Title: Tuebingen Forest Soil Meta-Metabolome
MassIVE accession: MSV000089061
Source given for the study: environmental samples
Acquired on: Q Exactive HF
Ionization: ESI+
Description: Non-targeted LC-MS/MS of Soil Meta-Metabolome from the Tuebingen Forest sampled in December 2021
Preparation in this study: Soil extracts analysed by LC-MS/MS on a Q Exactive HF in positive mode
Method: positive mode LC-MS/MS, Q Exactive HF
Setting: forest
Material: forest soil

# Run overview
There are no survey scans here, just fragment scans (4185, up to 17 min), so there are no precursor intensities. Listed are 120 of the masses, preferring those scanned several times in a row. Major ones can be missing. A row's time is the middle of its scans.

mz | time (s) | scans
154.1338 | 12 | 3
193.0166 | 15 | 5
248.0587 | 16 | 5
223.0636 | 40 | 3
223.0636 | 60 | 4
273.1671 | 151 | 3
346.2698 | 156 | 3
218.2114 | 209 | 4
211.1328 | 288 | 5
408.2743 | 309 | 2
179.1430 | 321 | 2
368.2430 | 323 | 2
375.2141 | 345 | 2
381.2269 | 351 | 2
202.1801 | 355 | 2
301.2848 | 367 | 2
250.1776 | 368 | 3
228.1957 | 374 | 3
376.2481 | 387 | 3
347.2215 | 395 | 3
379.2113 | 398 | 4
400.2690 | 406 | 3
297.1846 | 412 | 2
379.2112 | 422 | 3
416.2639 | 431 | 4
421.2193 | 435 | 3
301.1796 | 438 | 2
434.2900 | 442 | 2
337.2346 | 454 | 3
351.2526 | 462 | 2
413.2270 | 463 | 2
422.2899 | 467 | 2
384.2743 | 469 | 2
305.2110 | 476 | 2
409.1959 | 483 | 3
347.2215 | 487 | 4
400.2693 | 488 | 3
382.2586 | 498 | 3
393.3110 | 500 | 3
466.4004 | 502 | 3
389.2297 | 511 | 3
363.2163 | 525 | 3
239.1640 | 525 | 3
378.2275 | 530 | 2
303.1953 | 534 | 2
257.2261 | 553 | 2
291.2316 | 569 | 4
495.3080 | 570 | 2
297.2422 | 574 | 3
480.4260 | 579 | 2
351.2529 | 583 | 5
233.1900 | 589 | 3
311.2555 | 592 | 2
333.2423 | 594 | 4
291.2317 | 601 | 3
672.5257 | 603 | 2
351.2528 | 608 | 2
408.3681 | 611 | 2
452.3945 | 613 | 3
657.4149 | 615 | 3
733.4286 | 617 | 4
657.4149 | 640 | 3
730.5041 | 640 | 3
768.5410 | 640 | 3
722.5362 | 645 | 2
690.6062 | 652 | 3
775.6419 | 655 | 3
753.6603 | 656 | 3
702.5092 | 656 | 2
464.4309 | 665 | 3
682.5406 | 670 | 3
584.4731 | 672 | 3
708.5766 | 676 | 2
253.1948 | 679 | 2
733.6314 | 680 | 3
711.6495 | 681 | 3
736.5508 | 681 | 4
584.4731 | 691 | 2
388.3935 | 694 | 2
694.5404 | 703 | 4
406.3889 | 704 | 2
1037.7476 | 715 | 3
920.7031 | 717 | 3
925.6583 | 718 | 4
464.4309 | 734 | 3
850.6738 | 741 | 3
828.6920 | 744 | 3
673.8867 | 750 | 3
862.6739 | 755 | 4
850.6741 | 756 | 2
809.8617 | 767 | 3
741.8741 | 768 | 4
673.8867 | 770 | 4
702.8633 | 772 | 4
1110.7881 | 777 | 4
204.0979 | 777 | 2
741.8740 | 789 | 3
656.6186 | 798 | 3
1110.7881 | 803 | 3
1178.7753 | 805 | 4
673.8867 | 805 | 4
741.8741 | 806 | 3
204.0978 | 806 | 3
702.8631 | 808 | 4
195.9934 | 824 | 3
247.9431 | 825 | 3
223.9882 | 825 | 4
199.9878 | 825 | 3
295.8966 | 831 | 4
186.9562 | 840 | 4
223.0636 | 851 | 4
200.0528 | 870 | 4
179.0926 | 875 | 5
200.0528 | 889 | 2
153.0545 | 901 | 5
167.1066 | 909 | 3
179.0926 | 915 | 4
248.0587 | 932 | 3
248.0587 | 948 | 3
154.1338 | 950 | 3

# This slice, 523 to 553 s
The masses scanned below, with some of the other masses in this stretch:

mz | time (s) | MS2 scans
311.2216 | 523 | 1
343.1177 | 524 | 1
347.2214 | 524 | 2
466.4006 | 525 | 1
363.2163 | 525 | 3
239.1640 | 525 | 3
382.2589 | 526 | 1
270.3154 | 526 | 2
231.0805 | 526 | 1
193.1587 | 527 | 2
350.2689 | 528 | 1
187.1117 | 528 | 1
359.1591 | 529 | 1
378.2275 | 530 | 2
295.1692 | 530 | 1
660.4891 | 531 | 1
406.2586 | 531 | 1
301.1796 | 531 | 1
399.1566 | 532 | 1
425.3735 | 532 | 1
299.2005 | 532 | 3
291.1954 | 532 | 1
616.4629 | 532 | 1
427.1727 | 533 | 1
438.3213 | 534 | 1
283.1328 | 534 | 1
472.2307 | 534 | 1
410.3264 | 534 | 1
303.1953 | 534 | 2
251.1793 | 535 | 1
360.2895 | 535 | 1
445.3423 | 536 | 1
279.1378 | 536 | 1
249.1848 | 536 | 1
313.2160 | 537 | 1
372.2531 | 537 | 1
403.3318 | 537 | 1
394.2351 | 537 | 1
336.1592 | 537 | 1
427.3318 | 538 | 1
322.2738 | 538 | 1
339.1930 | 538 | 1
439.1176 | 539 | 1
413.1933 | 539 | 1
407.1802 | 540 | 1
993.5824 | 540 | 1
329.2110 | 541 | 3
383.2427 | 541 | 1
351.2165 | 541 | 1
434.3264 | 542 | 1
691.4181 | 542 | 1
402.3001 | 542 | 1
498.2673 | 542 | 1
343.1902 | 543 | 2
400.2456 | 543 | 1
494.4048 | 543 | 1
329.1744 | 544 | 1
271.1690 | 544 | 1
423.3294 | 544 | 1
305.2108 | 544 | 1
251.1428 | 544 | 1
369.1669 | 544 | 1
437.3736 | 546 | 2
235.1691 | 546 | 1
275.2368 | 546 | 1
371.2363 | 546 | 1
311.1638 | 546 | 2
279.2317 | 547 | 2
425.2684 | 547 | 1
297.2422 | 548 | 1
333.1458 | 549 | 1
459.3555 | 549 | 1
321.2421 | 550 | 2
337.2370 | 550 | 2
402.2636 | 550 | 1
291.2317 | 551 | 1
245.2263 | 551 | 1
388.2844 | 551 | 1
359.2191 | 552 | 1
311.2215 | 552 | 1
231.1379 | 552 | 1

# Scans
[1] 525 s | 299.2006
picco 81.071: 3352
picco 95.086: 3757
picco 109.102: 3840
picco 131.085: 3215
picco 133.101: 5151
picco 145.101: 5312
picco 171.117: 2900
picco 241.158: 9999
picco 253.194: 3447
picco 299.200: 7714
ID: Ion formula C20H27O2+; adduct and structure open.
Assigned peaks:
m/z 299.200 C20H27O2+ (precursor)
m/z 253.194 C19H25+ (CH2O2 lost)
m/z 241.158 C17H21O+ (C3H6O lost)
m/z 171.117 C13H15+ (C7H12O2 lost)
m/z 145.101 C11H13+ (C9H14O2 lost)
m/z 131.085 C10H11+ (C10H16O2 lost)
m/z 109.102 C8H13+ (C12H14O2 lost)
m/z 95.086 C7H11+
m/z 81.071 C6H9+

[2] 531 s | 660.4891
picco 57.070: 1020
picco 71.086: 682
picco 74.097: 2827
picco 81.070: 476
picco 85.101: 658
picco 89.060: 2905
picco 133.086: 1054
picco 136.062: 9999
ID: Ion formula probably C32H70NO12+. This scan alone may not settle the call.

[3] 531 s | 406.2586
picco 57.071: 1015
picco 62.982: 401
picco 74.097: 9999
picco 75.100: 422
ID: Ion formula C23H36NO5+; adduct and structure open. Another ion of the same compound would help confirm this.
Assigned peaks:
m/z 74.097 C4H12N+
m/z 57.071 C4H9+

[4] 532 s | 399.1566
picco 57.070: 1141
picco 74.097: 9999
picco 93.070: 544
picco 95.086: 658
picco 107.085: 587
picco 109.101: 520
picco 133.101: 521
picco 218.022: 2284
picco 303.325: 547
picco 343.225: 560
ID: Ion formula C21H28KO5+; adduct and structure open. Another ion of the same compound would help confirm this. Much of the strong signal is not assigned to this ion.

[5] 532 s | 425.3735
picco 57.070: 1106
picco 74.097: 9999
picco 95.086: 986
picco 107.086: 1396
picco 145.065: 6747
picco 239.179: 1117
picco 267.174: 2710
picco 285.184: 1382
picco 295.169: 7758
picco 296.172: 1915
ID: Low-mass fragments fit 107.086 C8H11+, 95.086 C7H11+, 57.070 C4H9+.

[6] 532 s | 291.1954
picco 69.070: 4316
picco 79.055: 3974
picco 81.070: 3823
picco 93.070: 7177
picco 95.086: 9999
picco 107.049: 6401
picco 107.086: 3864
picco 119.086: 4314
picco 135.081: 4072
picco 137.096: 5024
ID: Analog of FA 18:4;O; mass difference -2.0157, -H2. So [M+H]+ of C18H26O3. Reads as two fewer hydrogens (one more ring or double bond). The scaffold is a hypothesis.
Assigned peaks:
m/z 137.096 C9H13O+ (C9H14O2 lost)
m/z 135.081 C9H11O+ (C9H16O2 lost)
m/z 119.086 C9H11+ (C9H16O3 lost)
m/z 107.086 C8H11+ (C10H16O3 lost)
m/z 107.049 C7H7O+ (C11H20O2 lost)
m/z 95.086 C7H11+ (C11H16O3 lost)
m/z 93.070 C7H9+ (C11H18O3 lost)
m/z 81.070 C6H9+
m/z 79.055 C6H7+
m/z 69.070 C5H9+

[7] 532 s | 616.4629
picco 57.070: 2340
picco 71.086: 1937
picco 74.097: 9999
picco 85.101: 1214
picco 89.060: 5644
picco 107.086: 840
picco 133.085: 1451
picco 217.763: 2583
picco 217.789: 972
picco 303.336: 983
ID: Ion formula probably C30H66NO11+. Class: Organooxygen compounds.
Assigned peaks:
m/z 107.086 C8H11+
m/z 89.060 C4H9O2+
m/z 85.101 C6H13+
m/z 71.086 C5H11+
m/z 57.070 C4H9+

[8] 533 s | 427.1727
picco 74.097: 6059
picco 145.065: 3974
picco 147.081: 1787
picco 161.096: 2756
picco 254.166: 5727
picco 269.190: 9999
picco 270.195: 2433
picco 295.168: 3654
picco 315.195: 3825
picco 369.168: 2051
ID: Low-mass fragments fit 161.096 C11H13O+, 145.065 C10H9O+, 74.097 C4H12N+.

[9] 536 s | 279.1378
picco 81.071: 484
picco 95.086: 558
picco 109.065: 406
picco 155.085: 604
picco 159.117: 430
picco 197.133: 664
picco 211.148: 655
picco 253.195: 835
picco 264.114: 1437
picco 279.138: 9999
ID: Ion formula probably C19H19O2+.
Assigned peaks:
m/z 279.138 C19H19O2+ (precursor)
m/z 264.114 C18H16O2+•
m/z 197.133 C15H17+ (C4H2O2 lost)
m/z 159.117 C12H15+ (C7H4O2 lost)
m/z 155.085 C12H11+ (C7H8O2 lost)
m/z 109.065 C7H9O+ (C12H10O lost)
m/z 95.086 C7H11+ (C12H8O2 lost)
m/z 81.071 C6H9+ (C13H10O2 lost)

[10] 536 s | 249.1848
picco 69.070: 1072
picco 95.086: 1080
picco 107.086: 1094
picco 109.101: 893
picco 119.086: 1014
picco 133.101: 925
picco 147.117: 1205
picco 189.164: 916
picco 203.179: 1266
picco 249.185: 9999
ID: Ion formula C16H25O2+; adduct and structure open.
Assigned peaks:
m/z 249.185 C16H25O2+ (precursor)
m/z 203.179 C15H23+ (CH2O2 lost)
m/z 189.164 C14H21+ (C2H4O2 lost)
m/z 147.117 C11H15+ (C5H10O2 lost)
m/z 119.086 C9H11+ (C7H14O2 lost)
m/z 109.101 C8H13+ (C8H12O2 lost)
m/z 107.086 C8H11+ (C8H14O2 lost)
m/z 95.086 C7H11+ (C9H14O2 lost)
m/z 69.070 C5H9+ (C11H16O2 lost)

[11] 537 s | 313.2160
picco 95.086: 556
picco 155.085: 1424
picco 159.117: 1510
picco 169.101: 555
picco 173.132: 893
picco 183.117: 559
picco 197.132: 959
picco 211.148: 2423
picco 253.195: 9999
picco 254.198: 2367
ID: Ion formula C21H29O2+; adduct and structure open.
Assigned peaks:
m/z 253.195 C19H25+ (C2H4O2 lost)
m/z 211.148 C16H19+ (C5H10O2 lost)
m/z 197.132 C15H17+ (C6H12O2 lost)
m/z 183.117 C14H15+ (C7H14O2 lost)
m/z 173.132 C13H17+ (C8H12O2 lost)
m/z 169.101 C13H13+ (C8H16O2 lost)
m/z 159.117 C12H15+ (C9H14O2 lost)
m/z 155.085 C12H11+ (C9H18O2 lost)
m/z 95.086 C7H11+

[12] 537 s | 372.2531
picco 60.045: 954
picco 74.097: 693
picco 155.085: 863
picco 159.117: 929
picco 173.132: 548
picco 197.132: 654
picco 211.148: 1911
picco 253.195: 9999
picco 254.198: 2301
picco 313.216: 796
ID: Ion formula C23H34NO3+; adduct and structure open. Class: Prenol lipids.
Assigned peaks:
m/z 313.216 C21H29O2+ (C2H5NO lost)
m/z 253.195 C19H25+ (C4H9NO3 lost)
m/z 211.148 C16H19+ (C7H15NO3 lost)
m/z 197.132 C15H17+ (C8H17NO3 lost)
m/z 173.132 C13H17+ (C10H17NO3 lost)
m/z 159.117 C12H15+
m/z 155.085 C12H11+
m/z 74.097 C4H12N+
m/z 60.045 C2H6NO+

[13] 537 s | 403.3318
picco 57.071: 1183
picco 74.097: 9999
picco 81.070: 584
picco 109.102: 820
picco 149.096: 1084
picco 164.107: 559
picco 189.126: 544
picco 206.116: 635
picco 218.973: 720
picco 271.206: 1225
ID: Ion formula probably C25H43N2O2+.
Assigned peaks:
m/z 271.206 C19H27O+ (C6H16N2O lost)
m/z 164.107 C10H14NO+
m/z 149.096 C10H13O+
m/z 109.102 C8H13+
m/z 81.070 C6H9+
m/z 74.097 C4H12N+
m/z 57.071 C4H9+

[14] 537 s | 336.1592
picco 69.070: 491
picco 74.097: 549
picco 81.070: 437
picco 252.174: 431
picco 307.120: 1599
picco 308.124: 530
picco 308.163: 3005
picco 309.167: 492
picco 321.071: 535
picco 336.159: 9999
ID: Ion formula probably C21H22NO3+.
Assigned peaks:
m/z 336.159 C21H22NO3+ (precursor)
m/z 307.120 C19H17NO3+•
m/z 252.174 C18H22N+ (C3O3 lost)
m/z 81.070 C6H9+
m/z 74.097 C4H12N+
m/z 69.070 C5H9+

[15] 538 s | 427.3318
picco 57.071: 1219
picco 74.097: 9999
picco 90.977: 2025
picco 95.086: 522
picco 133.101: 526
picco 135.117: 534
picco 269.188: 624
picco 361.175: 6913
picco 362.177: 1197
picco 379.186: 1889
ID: Ion formula probably C27H43N2O2+. Much of the strong signal is not assigned to this ion.

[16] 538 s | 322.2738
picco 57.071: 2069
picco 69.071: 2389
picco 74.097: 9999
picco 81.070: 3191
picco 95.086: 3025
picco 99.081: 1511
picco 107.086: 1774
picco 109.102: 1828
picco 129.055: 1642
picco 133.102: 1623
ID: Ion formula C20H36NO2+; adduct and structure open.
Assigned peaks:
m/z 109.102 C8H13+
m/z 107.086 C8H11+
m/z 99.081 C6H11O+
m/z 95.086 C7H11+
m/z 81.070 C6H9+
m/z 69.071 C5H9+
m/z 57.071 C4H9+

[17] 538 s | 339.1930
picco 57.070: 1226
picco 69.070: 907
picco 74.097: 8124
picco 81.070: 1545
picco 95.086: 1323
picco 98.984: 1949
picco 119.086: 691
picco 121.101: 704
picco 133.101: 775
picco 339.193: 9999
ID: Ion formula probably C20H28NaO3+.

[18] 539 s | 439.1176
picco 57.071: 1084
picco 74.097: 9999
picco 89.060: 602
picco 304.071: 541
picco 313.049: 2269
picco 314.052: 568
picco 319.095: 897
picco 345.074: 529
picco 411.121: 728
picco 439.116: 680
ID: Low-mass fragments fit 89.060 C4H9O2+, 74.097 C4H12N+.

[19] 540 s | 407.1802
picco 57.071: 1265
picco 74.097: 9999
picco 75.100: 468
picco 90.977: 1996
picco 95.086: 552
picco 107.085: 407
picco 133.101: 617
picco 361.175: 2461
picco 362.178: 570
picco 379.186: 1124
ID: Mass differences fit CO to 379.186, CH2O2 to 361.175. Low-mass fragments fit 95.086 C7H11+, 74.097 C4H12N+. Ranked ion formulas (unconfirmed): C20H27N2O7+, score 0.27.

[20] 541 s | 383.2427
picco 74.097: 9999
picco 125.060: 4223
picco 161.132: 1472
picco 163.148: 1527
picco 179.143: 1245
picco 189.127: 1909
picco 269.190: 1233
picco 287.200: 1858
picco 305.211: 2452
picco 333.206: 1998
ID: Ion formula C21H35O6+; adduct and structure open. Another ion of the same compound would help confirm this.
Assigned peaks:
m/z 333.206 C20H29O4+
m/z 305.211 C19H29O3+ (C2H6O3 lost)
m/z 287.200 C19H27O2+
m/z 269.190 C19H25O+
m/z 189.127 C13H17O+ (C8H18O5 lost)
m/z 179.143 C12H19O+
m/z 163.148 C12H19+
m/z 161.132 C12H17+
m/z 125.060 C7H9O2+

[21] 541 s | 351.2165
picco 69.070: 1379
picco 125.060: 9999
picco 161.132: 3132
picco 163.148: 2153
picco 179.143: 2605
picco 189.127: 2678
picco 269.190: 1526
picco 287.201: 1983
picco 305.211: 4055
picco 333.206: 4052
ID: Ion formula C20H31O5+; adduct and structure open.
Assigned peaks:
m/z 333.206 C20H29O4+ (H2O lost)
m/z 305.211 C19H29O3+ (CH2O2 lost)
m/z 287.201 C19H27O2+ (CH2O2 + H2O lost)
m/z 269.190 C19H25O+
m/z 189.127 C13H17O+ (C7H14O4 lost)
m/z 179.143 C12H19O+ (C8H12O4 lost)
m/z 163.148 C12H19+ (C8H12O5 lost)
m/z 161.132 C12H17+ (C8H14O5 lost)
m/z 125.060 C7H9O2+
m/z 69.070 C5H9+

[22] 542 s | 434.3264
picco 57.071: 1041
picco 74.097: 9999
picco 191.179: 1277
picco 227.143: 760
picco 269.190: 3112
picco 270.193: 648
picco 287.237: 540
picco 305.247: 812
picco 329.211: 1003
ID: Ion formula probably C26H44NO4+. Another ion of the same compound would help confirm this.
Assigned peaks:
m/z 305.247 C20H33O2+ (C6H11NO2 lost)
m/z 287.237 C20H31O+ (C6H13NO3 lost)
m/z 227.143 C16H19O+
m/z 191.179 C14H23+
m/z 74.097 C4H12N+
m/z 57.071 C4H9+

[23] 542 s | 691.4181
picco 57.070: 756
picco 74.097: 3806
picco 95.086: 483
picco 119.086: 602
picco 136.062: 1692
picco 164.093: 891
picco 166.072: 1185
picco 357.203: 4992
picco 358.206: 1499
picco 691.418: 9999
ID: Ion formula probably C40H60NaO8+.

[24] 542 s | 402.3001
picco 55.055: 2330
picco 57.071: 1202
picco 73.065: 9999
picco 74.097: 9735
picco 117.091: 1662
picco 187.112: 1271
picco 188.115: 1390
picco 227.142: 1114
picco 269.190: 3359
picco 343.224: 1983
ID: Ion formula probably C25H40NO3+.
Chance of each structure for C25H36O3 [M+NH4]+:
C=C1CCCC2C1(C)CCC(C)C2(C)CCC(C)=CC=CC1=CC(=O)OC1O, p=0.10
something else, p=0.90
Assigned peaks:
m/z 269.190 C19H25O+ (C6H15NO2 lost)
m/z 227.142 C16H19O+ (C9H21NO2 lost)
m/z 187.112 C13H15O+
m/z 117.091 C6H13O2+
m/z 74.097 C4H12N+
m/z 73.065 C4H9O+
m/z 57.071 C4H9+
m/z 55.055 C4H7+

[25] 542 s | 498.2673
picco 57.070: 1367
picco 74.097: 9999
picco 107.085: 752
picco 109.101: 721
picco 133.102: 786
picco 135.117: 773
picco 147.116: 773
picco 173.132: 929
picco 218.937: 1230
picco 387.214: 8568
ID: Low-mass fragments fit 173.132 C13H17+, 135.117 C10H15+, 109.101 C8H13+, 107.085 C8H11+, 74.097 C4H12N+, 57.070 C4H9+. Ranked ion formulas (unconfirmed): C23H41NNaO9+, score 0.12.

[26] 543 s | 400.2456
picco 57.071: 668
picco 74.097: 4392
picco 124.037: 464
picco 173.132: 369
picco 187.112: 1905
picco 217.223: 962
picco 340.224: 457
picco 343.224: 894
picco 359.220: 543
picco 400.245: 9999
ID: Ion formula C22H35NNaO4+; adduct and structure open. Another ion of the same compound would help confirm this.
Assigned peaks:
m/z 400.245 C22H35NNaO4+ (precursor)
m/z 359.220 C20H32NaO4+ (C2H3N lost)
m/z 343.224 C20H32NaO3+ (C2H3NO lost)
m/z 340.224 C20H31NNaO2+ (C2H4O2 lost)
m/z 187.112 C13H15O+
m/z 173.132 C13H17+
m/z 124.037 C4H7NNaO2+
m/z 74.097 C4H12N+
m/z 57.071 C4H9+

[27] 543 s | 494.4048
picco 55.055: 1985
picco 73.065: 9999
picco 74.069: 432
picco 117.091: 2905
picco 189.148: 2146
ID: Ranked ion formulas (unconfirmed): C26H56NO7+, score 0.82. If C26H56NO7+: fragments: 189.148 C10H21O3+, 117.091 C6H13O2+, 73.065 C4H9O+, 55.055 C4H7+.

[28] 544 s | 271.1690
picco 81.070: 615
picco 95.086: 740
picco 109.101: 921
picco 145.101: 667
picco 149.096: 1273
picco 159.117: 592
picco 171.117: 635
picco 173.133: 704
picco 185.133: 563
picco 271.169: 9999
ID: Ion formula C18H23O2+; adduct and structure open.
Chance of each structure for C18H22O2 [M+H]+:
Cc1cc(C(C)c2cc(C)c(O)c(C)c2)cc(C)c1O, p=0.11
something else, p=0.89
Assigned peaks:
m/z 271.169 C18H23O2+ (precursor)
m/z 185.133 C14H17+ (C4H6O2 lost)
m/z 173.133 C13H17+ (C5H6O2 lost)
m/z 171.117 C13H15+ (C5H8O2 lost)
m/z 159.117 C12H15+ (C6H8O2 lost)
m/z 149.096 C10H13O+ (C8H10O lost)
m/z 145.101 C11H13+ (C7H10O2 lost)
m/z 109.101 C8H13+ (C10H10O2 lost)
m/z 95.086 C7H11+ (C11H12O2 lost)
m/z 81.070 C6H9+ (C12H14O2 lost)

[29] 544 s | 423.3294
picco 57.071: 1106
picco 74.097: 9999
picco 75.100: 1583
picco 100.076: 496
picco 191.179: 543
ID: Ion formula C25H44NO4+; adduct and structure open. What was isolated is the M+1 isotope of that ion.

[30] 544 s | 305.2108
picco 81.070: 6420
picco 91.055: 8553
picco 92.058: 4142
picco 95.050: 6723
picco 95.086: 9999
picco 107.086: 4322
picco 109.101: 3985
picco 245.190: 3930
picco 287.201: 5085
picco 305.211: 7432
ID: Ion formula C19H29O3+; adduct and structure open.
Assigned peaks:
m/z 305.211 C19H29O3+ (precursor)
m/z 287.201 C19H27O2+ (H2O lost)
m/z 245.190 C17H25O+ (C2H4O2 lost)
m/z 109.101 C8H13+ (C11H16O3 lost)
m/z 107.086 C8H11+ (C11H18O3 lost)
m/z 95.086 C7H11+
m/z 95.050 C6H7O+
m/z 91.055 C7H7+
m/z 81.070 C6H9+

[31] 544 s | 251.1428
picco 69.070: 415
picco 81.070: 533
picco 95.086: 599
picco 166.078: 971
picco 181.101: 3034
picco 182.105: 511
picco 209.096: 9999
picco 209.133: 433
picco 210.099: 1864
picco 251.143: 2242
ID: Ion formula C18H19O+; adduct and structure open.
Assigned peaks:
m/z 251.143 C18H19O+ (precursor)
m/z 209.133 C16H17+ (C2H2O lost)
m/z 209.096 C15H13O+ (C3H6 lost)
m/z 181.101 C14H13+ (C4H6O lost)
m/z 95.086 C7H11+ (C11H8O lost)
m/z 81.070 C6H9+ (C12H10O lost)
m/z 69.070 C5H9+ (C13H10O lost)

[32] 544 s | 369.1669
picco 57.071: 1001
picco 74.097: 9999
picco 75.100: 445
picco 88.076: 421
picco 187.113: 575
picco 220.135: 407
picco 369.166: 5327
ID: Ion formula C20H26NaO5+; adduct and structure open. Another ion of the same compound would help confirm this. Much of the strong signal is not assigned to this ion.

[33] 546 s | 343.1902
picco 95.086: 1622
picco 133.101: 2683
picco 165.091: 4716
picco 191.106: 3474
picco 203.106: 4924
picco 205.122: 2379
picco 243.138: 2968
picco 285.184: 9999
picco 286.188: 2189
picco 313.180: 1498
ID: Ion formula C21H27O4+; adduct and structure open.
Assigned peaks:
m/z 313.180 C20H25O3+ (CH2O lost)
m/z 285.184 C19H25O2+ (C2H2O2 lost)
m/z 243.138 C16H19O2+ (C5H8O2 lost)
m/z 205.122 C13H17O2+ (C8H10O2 lost)
m/z 203.106 C13H15O2+ (C8H12O2 lost)
m/z 191.106 C12H15O2+ (C9H12O2 lost)
m/z 165.091 C10H13O2+ (C11H14O2 lost)
m/z 95.086 C7H11+

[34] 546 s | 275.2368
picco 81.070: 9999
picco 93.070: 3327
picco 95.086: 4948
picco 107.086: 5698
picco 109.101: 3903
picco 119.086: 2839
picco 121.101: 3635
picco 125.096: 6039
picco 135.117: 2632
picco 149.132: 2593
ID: Ion formula C19H31O+; adduct and structure open.
Assigned peaks:
m/z 149.132 C11H17+ (C8H14O lost)
m/z 135.117 C10H15+ (C9H16O lost)
m/z 125.096 C8H13O+ (C11H18 lost)
m/z 119.086 C9H11+ (C10H20O lost)
m/z 109.101 C8H13+ (C11H18O lost)
m/z 107.086 C8H11+ (C11H20O lost)
m/z 95.086 C7H11+ (C12H20O lost)
m/z 93.070 C7H9+ (C12H22O lost)
m/z 81.070 C6H9+ (C13H22O lost)

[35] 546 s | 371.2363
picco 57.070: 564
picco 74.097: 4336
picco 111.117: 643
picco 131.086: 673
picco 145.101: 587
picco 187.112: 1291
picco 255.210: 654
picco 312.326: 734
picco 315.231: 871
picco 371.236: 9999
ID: Low-mass fragments fit 145.101 C11H13+, 131.086 C10H11+, 111.117 C8H15+, 74.097 C4H12N+, 57.070 C4H9+. Ranked ion formulas (unconfirmed): C19H35N2O3S+, score 0.19.

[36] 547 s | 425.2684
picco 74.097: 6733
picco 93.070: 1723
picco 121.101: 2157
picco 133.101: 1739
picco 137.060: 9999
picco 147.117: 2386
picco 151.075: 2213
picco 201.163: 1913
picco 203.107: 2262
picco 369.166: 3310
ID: Likely formula C27H36O4 ([M+H]+, ion C27H37O4+).
Assigned peaks:
m/z 203.107 C13H15O2+
m/z 201.163 C15H21+
m/z 151.075 C9H11O2+
m/z 147.117 C11H15+
m/z 137.060 C8H9O2+
m/z 93.070 C7H9+

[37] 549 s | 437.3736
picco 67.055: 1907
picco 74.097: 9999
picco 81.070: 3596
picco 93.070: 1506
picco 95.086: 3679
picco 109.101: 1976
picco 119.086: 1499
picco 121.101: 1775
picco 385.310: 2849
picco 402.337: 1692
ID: Ion formula C26H49N2O3+; adduct and structure open. Another ion of the same compound would help confirm this.
Assigned peaks:
m/z 402.337 C26H44NO2+ (H2O + NH3 lost)
m/z 119.086 C9H11+
m/z 109.101 C8H13+
m/z 95.086 C7H11+
m/z 93.070 C7H9+
m/z 81.070 C6H9+
m/z 74.097 C4H12N+
m/z 67.055 C5H7+

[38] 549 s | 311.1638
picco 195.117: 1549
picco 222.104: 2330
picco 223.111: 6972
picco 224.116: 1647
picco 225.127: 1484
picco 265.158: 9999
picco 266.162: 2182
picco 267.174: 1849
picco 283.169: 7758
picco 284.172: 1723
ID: Ion formula C20H23O3+; adduct and structure open.
Assigned peaks:
m/z 283.169 C19H23O2+ (CO lost)
m/z 267.174 C19H23O+ (CO2 lost)
m/z 265.158 C19H21O+ (CH2O2 lost)
m/z 225.127 C16H17O+ (C4H6O2 lost)
m/z 223.111 C16H15O+ (C4H8O2 lost)
m/z 222.104 C16H14O+•
m/z 195.117 C15H15+ (C5H8O3 lost)

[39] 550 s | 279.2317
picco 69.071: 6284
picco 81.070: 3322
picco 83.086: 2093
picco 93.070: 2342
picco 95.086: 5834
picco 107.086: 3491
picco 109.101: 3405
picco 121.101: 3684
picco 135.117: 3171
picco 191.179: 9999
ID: Ion formula C18H31O2+; adduct and structure open.
Assigned peaks:
m/z 191.179 C14H23+ (C4H8O2 lost)
m/z 135.117 C10H15+ (C8H16O2 lost)
m/z 109.101 C8H13+ (C10H18O2 lost)
m/z 107.086 C8H11+ (C10H20O2 lost)
m/z 95.086 C7H11+ (C11H20O2 lost)
m/z 93.070 C7H9+ (C11H22O2 lost)
m/z 83.086 C6H11+ (C12H20O2 lost)
m/z 81.070 C6H9+ (C12H22O2 lost)
m/z 69.071 C5H9+

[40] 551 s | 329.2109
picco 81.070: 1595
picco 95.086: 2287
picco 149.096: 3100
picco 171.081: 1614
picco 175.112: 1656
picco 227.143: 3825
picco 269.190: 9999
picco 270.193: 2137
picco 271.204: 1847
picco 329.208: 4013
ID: Ion formula C21H29O3+; adduct and structure open.
Assigned peaks:
m/z 329.208 C21H29O3+ (precursor)
m/z 269.190 C19H25O+ (C2H4O2 lost)
m/z 227.143 C16H19O+ (C5H10O2 lost)
m/z 175.112 C12H15O+ (C9H14O2 lost)
m/z 171.081 C12H11O+ (C9H18O2 lost)
m/z 149.096 C10H13O+ (C11H16O2 lost)
m/z 95.086 C7H11+
m/z 81.070 C6H9+

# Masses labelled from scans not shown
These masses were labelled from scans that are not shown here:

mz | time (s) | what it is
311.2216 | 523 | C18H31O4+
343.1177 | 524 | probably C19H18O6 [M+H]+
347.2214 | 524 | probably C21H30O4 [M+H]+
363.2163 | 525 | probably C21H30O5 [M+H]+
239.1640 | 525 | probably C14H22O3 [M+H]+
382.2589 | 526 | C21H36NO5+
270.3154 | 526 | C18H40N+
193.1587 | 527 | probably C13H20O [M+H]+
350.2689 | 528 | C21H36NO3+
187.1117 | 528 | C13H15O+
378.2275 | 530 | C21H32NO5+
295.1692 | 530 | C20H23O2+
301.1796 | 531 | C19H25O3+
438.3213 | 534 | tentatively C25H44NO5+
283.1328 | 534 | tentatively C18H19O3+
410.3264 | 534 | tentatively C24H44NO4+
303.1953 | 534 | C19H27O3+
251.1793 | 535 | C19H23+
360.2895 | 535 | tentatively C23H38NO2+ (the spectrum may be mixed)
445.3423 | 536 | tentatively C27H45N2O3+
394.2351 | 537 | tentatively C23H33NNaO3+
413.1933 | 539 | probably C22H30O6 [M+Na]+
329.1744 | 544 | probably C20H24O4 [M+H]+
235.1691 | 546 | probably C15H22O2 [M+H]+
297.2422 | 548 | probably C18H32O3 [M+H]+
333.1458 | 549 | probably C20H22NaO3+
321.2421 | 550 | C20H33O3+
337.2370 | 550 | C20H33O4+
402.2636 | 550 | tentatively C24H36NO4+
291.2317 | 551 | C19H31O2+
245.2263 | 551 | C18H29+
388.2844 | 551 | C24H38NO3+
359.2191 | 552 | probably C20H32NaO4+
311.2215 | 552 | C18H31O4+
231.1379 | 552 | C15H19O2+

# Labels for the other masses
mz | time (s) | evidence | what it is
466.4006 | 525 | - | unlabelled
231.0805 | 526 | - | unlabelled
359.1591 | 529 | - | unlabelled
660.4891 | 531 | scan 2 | tentatively C32H70NO12+
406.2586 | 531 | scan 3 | probably C23H36NO5+
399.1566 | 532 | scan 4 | probably C21H28KO5+ (the spectrum may be mixed)
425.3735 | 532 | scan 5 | unlabelled
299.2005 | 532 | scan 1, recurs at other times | C20H27O2+ (perhaps background, or a peak's tail)
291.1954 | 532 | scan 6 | probably C18H26O3 [M+H]+
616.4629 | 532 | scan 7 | tentatively C30H66NO11+
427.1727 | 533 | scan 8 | unlabelled
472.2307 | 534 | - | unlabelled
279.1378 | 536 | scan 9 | tentatively C19H19O2+
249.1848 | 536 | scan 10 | C16H25O2+
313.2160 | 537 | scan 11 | C21H29O2+
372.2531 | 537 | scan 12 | C23H34NO3+
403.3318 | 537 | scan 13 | tentatively C25H43N2O2+
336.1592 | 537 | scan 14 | tentatively C21H22NO3+
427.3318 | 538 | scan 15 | tentatively C27H43N2O2+ (the spectrum may be mixed)
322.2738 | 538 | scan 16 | C20H36NO2+
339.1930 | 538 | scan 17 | tentatively C20H28NaO3+
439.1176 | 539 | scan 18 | unlabelled
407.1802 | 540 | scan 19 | unlabelled
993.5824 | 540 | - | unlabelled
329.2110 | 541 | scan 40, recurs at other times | C21H29O3+ (perhaps background, or a peak's tail)
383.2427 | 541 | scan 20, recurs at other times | probably C21H35O6+ (perhaps background, or a peak's tail)
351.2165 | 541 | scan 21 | C20H31O5+
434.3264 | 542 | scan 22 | tentatively C26H44NO4+
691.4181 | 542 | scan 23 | tentatively C40H60NaO8+
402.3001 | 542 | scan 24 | tentatively C25H40NO3+
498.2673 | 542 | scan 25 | unlabelled
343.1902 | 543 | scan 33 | C21H27O4+
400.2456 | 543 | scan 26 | probably C22H35NNaO4+
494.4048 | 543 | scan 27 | unlabelled
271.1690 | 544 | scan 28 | C18H23O2+
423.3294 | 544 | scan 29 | perhaps an isotope peak of C25H44NO4+
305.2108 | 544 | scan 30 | C19H29O3+
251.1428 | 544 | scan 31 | C18H19O+
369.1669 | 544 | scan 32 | probably C20H26NaO5+ (the spectrum may be mixed)
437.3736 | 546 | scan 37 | probably C26H49N2O3+
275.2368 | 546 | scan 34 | C19H31O+
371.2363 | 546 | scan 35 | unlabelled
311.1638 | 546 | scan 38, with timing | probably [M+H-H2O]+ of the molecule that gives 329.1744 (C20H24O4)
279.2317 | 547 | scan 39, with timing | probably [M+H-H2O]+ of the molecule that gives 297.2422 (C18H32O3)
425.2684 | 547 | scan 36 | probably C27H36O4 [M+H]+
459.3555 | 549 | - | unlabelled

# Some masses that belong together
- At 544 s, 2 masses probably come from one molecule, C20H24O4: 329.1744 [M+H]+ and 311.1638 [M+H-H2O]+.
- At 548 s, 2 masses probably come from one molecule, C18H32O3: 297.2422 [M+H]+ and 279.2317 [M+H-H2O]+.